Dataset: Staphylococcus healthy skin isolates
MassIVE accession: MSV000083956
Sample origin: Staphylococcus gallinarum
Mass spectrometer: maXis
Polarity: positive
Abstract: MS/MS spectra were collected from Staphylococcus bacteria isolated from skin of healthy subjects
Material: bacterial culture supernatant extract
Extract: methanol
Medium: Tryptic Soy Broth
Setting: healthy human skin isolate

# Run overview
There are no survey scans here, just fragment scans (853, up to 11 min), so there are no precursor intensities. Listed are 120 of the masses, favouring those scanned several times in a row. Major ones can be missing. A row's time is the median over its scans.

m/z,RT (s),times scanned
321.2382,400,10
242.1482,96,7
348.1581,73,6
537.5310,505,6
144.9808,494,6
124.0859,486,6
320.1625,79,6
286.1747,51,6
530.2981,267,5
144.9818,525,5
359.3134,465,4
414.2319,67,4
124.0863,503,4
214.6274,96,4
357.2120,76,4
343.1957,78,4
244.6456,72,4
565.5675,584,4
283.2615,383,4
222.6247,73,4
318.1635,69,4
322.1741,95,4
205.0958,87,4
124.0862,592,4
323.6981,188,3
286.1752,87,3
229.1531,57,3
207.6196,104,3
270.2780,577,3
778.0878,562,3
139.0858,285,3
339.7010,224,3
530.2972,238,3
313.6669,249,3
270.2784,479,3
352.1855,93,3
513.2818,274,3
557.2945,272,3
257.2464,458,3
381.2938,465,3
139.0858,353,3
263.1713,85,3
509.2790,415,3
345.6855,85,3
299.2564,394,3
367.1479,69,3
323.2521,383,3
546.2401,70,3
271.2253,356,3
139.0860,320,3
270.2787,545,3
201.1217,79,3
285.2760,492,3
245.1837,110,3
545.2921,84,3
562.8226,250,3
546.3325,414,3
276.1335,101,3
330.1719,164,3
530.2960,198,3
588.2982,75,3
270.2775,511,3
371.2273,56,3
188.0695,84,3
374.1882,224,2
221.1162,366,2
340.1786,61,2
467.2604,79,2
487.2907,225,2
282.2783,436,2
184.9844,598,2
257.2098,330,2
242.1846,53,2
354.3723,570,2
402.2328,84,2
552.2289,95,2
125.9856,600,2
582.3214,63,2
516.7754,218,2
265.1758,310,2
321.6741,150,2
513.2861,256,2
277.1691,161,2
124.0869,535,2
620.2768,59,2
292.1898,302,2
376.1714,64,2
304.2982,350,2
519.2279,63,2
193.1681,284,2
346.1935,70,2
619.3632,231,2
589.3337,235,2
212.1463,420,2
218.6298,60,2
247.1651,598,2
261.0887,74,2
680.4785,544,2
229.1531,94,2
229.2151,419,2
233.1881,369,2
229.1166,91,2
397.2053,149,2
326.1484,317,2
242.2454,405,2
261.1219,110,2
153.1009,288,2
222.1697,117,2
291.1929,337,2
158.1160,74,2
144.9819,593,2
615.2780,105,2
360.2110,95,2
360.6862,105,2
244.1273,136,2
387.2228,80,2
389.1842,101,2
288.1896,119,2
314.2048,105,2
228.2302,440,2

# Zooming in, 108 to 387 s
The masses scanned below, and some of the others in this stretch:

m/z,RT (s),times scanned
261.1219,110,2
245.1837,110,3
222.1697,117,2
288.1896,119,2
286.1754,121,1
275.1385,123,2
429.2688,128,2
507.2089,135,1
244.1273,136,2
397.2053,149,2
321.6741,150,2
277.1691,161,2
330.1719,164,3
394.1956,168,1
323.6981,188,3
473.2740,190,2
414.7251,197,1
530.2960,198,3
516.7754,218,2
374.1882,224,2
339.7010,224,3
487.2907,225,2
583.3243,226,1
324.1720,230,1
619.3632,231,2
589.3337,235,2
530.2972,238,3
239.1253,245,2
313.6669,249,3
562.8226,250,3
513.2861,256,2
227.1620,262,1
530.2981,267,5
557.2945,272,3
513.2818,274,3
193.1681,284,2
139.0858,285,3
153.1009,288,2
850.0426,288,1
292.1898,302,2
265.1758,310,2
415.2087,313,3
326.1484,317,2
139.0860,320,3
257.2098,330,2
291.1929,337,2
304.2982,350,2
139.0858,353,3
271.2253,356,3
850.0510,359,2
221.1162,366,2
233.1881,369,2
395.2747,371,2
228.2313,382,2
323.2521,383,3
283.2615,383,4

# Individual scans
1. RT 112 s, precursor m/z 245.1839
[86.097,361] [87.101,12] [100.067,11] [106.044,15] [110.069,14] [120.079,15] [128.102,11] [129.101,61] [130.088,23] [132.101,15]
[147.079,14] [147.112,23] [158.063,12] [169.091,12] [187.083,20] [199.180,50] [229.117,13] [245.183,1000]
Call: Assigned ions: 199.180 C11H23N2O+, 130.088 C6H12NO2+, 129.101 C6H13N2O+, 86.097 C5H12N+. Ion C12H25N2O3+, likely [M+H]+ of C12H24N2O3; structure open. Estimated probability 0.91.
Chance of each structure for C12H24N2O3 [M+H]+:
  Leucylleucine, CC(C)CC(N)C(=O)NC(CC(C)C)C(=O)O, p=0.25
  H-Leu-Ile-OH, CCC(C)C(NC(=O)C(N)CC(C)C)C(=O)O, p=0.08
  2-(2-aminohexanoylamino)-4-methylpentanoic acid, CCCCC(N)C(=O)NC(CC(C)C)C(=O)O, p=0.06
  H-Ile-Leu-OH, CCC(C)C(N)C(=O)NC(CC(C)C)C(=O)O, p=0.04
  something else, p=0.57

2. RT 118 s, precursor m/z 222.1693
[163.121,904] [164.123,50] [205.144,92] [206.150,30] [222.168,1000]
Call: Fragments: 205.144 C11H17N4+, 163.121 C10H15N2+. Ion C11H20N5+, likely [M+H]+ of C11H19N5; structure open. Estimated probability 0.95.

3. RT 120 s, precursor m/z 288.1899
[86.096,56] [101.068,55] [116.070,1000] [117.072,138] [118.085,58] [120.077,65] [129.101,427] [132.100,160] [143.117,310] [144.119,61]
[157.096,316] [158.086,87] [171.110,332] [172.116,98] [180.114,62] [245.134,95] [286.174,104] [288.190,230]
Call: Fragments: 157.096 C7H13N2O2+, 143.117 C7H15N2O+, 132.100 C6H14NO2+, 129.101 C6H13N2O+, 120.077 C3H10N3O2+, 116.070 C5H10NO2+. Ion C13H26N3O4+, likely [M+H]+ of C13H25N3O4; structure open. Estimated probability 0.96.
Chance of each structure for C13H25N3O4 [M+H]+:
  Gly-Leu-Val, CC(C)CC(NC(=O)CN)C(=O)NC(C(=O)O)C(C)C, p=0.13
  Gly-Ile-Val, CCC(C)C(NC(=O)CN)C(=O)NC(C(=O)O)C(C)C, p=0.04
  something else, p=0.83

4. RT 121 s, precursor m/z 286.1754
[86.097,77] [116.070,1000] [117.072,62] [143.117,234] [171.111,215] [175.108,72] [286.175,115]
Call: Ion C13H24N3O4+, likely [M+H]+ of C13H23N3O4; structure open. Estimated probability 0.96.
Chance of each structure for C13H23N3O4 [M+H]+:
  Ala-Val-Pro, CC(N)C(=O)NC(C(=O)N1CCCC1C(=O)O)C(C)C, p=0.05
  CC(C)CC(N)C(=O)NCC(=O)N1CCCC1C(=O)O, p=0.05
  Gly-Leu-Pro, CC(C)CC(NC(=O)CN)C(=O)N1CCCC1C(=O)O, p=0.04
  something else, p=0.86

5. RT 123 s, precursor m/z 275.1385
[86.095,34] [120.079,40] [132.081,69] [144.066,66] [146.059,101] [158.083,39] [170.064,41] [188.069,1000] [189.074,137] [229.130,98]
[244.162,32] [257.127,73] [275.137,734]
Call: [M+H]+ of C15H18N2O3; a weak lead is 3-(1H-indol-3-yl)-2-(2-methylpropanamido)propanoic acid, CC(C)C(=O)NC(Cc1c[nH]c2ccccc12)C(=O)O or something close to it. Estimated probability 0.52.

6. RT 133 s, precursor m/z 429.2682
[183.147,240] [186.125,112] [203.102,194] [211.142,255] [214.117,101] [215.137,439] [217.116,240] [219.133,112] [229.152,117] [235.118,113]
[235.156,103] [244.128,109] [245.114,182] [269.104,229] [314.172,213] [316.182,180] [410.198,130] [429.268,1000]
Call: The ion is C20H37N4O6+. This scan alone may not settle the call. Estimated probability 0.96.

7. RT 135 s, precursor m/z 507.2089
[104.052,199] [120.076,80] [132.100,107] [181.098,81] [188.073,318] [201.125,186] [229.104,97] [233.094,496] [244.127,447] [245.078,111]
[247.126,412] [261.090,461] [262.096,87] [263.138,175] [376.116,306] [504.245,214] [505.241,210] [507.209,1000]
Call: Candidate ion formulas, none certain: C28H31N2O7+, score 0.13. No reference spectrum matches.

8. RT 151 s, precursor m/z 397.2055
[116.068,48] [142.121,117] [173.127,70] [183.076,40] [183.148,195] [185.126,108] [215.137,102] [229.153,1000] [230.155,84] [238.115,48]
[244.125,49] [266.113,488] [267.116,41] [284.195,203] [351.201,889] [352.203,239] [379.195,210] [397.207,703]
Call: Ion C18H29N4O6+, likely [M+H]+ of C18H28N4O6; structure open. Estimated probability 0.92. Likely class: Polypeptides.
Chance of each structure for C18H28N4O6 [M+H]+:
  CCC(C)C(NC(=O)C1CCCN1C(=O)CNC(=O)C1CCC(=O)N1)C(=O)O (in silico), p=0.18
  CC(C)CC(NC(=O)C1CCCN1C(=O)CNC(=O)C1CCC(=O)N1)C(=O)O (in silico), p=0.05
  something else, p=0.77

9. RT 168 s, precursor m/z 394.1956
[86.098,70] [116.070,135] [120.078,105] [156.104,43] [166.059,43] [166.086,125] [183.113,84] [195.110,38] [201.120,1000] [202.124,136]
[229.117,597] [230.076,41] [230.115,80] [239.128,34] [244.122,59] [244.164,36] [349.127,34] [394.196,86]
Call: Ion C19H28N3O6+, likely [M+H]+ of C19H27N3O6; structure open.

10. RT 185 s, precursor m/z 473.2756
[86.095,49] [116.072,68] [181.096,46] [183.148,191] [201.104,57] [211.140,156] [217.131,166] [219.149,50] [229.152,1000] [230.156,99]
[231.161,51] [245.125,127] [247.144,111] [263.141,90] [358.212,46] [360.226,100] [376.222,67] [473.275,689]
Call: Assigned ions: 229.152 C11H21N2O3+, 211.140 C6H19N4O4+, 183.148 C10H19N2O+. Ion C25H37N4O5+, likely [M+H]+ of C25H36N4O5; structure open. Estimated probability 0.92. Likely class: Polypeptides.
Chance of each structure for C25H36N4O5 [M+H]+:
  CCC(C)C(NC(=O)C1CCCN1C(=O)C(Cc1ccccc1)NC(=O)C1CCCN1)C(=O)O (in silico), p=0.11
  CC(C)CC(NC(=O)C1CCCN1C(=O)C(Cc1ccccc1)NC(=O)C1CCCN1)C(=O)O (in silico), p=0.06
  something else, p=0.83

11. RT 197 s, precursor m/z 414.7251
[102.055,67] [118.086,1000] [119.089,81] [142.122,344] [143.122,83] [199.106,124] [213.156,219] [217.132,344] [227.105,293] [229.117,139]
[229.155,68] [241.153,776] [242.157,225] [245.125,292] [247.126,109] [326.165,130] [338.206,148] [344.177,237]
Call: Low-mass fragments fit 118.086 C5H12NO2+, 102.055 C4H8NO2+. Formula: undetermined. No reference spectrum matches.

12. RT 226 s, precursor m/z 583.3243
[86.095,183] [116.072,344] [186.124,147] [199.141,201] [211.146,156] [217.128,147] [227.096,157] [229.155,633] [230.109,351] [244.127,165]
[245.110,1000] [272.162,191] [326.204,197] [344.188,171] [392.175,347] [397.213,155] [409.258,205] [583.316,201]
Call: Low-mass fragments fit 116.072 C5H10NO2+, 86.095 C5H12N+. Possible markers: 86.095 (leucine or isoleucine immonium). Formula: undetermined. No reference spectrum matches.

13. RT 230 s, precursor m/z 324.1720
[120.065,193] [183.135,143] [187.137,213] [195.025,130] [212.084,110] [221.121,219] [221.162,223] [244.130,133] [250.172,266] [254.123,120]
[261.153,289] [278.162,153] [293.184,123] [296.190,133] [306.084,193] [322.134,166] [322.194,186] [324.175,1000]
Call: Precursor loses C2H2O3 to 250.172. Low-mass fragments fit 120.065 C4H10NO3+. Formula: undetermined. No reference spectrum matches.

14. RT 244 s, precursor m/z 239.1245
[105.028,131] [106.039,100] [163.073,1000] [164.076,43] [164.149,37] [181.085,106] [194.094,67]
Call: Ion C13H19O4+, likely [M+H]+ of C13H18O4; structure open. Estimated probability 0.98. Likely class: Benzene and substituted derivatives.

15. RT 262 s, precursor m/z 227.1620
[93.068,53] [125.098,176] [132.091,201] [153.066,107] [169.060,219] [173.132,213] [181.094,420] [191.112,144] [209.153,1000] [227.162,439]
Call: Precursor loses H2O to 209.153, 3 H2O to 173.132. Formula: undetermined. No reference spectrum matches.

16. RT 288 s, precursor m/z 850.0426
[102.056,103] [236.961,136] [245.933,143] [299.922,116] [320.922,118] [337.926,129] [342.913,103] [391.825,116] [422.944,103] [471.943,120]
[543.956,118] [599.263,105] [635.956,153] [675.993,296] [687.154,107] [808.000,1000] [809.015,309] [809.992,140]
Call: Precursor loses C3H6 to 808.000. Low-mass fragments fit 102.056 C4H8NO2+. Formula: undetermined. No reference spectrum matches.

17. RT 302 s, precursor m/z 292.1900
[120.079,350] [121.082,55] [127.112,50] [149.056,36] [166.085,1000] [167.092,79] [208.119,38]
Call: Fragment formulas: 166.085 C9H12NO2+, 127.112 C8H15O+. Formula C17H25NO3, ion [M+H]+. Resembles Phe-C8:0 (CCCCCCCC(=O)NC(Cc1ccccc1)C(=O)O) but not peak for peak; possibly an isomer.

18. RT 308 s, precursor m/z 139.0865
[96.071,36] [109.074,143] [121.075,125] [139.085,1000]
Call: Ion C7H11N2O+, likely [M+H]+ of C7H10N2O; structure open. Estimated probability 0.92.
Chance of each structure for C7H10N2O [M+H]+:
  4,4a,5,8-tetrahydro-2H-pyrido[2,3-d][1,3]oxazine, C1=CNC2=NCOCC2C1, p=0.10
  3-(1H-imidazol-2-yl)but-3-en-1-ol, C=C(CCO)c1ncc[nH]1, p=0.04
  something else, p=0.86

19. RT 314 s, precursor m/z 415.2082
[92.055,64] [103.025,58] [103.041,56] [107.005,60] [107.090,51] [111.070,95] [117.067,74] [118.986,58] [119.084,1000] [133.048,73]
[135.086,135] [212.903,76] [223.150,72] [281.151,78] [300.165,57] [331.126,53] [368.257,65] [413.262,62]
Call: The ion is C22H32NaO6+. Estimated probability 0.91.

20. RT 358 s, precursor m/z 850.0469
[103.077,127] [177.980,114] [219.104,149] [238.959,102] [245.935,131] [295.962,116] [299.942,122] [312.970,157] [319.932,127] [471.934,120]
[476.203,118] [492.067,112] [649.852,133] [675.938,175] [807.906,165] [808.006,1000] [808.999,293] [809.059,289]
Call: Precursor loses C3H6 to 808.006. Low-mass fragments fit 103.077 C5H11O2+. Formula: undetermined. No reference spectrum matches.

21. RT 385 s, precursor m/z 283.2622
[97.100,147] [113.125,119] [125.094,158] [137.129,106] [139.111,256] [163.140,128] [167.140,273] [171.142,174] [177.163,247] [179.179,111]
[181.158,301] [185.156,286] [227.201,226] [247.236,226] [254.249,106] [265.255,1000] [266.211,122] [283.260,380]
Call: The ion is C18H35O2+. Estimated probability 0.99.

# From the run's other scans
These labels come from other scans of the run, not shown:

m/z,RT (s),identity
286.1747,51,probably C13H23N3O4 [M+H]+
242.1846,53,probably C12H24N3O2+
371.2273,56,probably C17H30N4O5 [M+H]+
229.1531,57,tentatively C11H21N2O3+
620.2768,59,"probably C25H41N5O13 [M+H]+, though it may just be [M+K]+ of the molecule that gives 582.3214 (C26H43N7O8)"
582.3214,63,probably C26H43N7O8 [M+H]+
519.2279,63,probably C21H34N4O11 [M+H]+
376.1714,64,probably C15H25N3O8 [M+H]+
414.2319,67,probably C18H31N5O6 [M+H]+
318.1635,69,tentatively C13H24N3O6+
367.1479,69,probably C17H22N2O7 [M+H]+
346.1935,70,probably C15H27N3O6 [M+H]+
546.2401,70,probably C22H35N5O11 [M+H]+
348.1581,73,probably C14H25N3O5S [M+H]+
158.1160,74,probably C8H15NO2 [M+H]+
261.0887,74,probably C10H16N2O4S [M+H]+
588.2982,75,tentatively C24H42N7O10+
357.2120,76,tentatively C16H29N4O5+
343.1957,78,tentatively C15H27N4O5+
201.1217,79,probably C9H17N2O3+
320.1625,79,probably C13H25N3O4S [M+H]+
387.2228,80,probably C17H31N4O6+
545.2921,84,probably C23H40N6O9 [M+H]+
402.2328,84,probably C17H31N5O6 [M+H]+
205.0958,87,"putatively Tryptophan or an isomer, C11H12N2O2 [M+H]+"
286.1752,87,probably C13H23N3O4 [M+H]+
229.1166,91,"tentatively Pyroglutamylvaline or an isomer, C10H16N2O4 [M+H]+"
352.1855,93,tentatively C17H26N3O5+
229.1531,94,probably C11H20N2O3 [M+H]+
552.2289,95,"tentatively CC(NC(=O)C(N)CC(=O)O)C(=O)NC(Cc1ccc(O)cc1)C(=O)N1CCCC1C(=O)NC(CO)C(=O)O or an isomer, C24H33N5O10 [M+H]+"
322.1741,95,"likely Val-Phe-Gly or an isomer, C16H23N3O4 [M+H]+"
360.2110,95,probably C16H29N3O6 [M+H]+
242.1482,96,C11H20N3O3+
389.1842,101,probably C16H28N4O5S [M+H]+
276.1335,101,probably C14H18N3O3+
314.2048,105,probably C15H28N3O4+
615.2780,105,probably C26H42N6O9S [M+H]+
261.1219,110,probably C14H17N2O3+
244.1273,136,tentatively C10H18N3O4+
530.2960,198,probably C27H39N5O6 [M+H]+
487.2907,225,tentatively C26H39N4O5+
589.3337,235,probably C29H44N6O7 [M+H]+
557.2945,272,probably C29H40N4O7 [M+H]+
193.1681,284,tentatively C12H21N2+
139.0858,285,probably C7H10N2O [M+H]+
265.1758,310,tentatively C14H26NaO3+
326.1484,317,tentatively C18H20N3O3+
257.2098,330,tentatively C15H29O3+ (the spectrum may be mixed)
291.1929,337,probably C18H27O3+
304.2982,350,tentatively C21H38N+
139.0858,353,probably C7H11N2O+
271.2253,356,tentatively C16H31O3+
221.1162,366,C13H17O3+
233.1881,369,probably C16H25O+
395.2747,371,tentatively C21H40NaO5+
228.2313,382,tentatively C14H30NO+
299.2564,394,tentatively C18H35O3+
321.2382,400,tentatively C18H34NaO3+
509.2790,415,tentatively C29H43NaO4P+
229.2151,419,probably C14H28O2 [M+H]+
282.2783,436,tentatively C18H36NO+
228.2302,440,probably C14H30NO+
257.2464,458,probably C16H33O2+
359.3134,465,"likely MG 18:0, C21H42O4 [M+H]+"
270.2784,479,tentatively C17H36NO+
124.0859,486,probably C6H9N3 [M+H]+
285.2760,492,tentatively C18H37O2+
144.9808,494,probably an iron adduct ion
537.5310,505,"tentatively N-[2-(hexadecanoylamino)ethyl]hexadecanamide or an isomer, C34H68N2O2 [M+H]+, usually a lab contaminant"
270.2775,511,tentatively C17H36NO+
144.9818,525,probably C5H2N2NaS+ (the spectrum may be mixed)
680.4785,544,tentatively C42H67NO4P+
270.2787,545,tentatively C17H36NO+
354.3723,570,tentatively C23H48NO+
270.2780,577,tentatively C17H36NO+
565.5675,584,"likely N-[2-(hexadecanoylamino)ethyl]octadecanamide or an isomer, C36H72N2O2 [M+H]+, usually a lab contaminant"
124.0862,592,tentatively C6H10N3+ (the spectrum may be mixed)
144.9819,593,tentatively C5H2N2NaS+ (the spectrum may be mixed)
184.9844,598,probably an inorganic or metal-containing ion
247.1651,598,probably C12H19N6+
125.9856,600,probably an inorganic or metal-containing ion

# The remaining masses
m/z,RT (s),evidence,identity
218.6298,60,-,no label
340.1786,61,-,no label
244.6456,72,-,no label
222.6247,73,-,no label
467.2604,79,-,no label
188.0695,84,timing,probably [M+H-NH3]+ of the molecule that gives 205.0958 (putatively Tryptophan or an isomer)
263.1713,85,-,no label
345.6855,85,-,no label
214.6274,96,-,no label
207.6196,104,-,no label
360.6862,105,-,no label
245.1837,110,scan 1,probably C12H24N2O3 [M+H]+
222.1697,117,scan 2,probably C11H19N5 [M+H]+
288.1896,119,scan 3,probably C13H25N3O4 [M+H]+
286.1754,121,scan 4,probably C13H23N3O4 [M+H]+
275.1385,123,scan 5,"tentatively 3-(1H-indol-3-yl)-2-(2-methylpropanamido)propanoic acid or an isomer, C15H18N2O3 [M+H]+"
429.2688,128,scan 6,probably C20H37N4O6+
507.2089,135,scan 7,no label
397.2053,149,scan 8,probably C18H28N4O6 [M+H]+
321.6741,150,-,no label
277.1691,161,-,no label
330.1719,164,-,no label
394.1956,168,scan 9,probably C19H27N3O6 [M+H]+
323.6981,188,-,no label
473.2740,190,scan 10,probably C25H36N4O5 [M+H]+
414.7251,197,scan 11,no label
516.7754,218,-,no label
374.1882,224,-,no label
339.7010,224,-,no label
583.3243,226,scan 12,no label
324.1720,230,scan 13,no label
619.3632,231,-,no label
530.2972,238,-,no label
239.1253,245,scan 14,probably C13H18O4 [M+H]+
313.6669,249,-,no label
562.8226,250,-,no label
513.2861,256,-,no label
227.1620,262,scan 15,no label
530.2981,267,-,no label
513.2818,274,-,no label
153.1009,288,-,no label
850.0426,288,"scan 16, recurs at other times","no label (perhaps background, or a peak's tail)"
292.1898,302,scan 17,"tentatively Phe-C8:0 or an isomer, C17H25NO3 [M+H]+"
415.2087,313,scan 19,C22H32NaO6+
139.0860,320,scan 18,probably C7H10N2O [M+H]+
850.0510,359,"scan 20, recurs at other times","no label (perhaps background, or a peak's tail)"
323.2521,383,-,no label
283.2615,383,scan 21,C18H35O2+
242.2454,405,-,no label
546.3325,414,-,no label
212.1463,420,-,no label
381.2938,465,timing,probably [M+Na]+ of the molecule that gives 359.3134 (likely MG 18:0)
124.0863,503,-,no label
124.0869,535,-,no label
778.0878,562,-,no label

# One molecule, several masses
- At 87 s, 2 masses probably come from one molecule, putatively Tryptophan or an isomer (C11H12N2O2): 205.0958 [M+H]+ and 188.0695 [M+H-NH3]+.
- At 465 s, 2 masses probably come from one molecule, likely MG 18:0 (C21H42O4): 359.3134 [M+H]+ and 381.2938 [M+Na]+.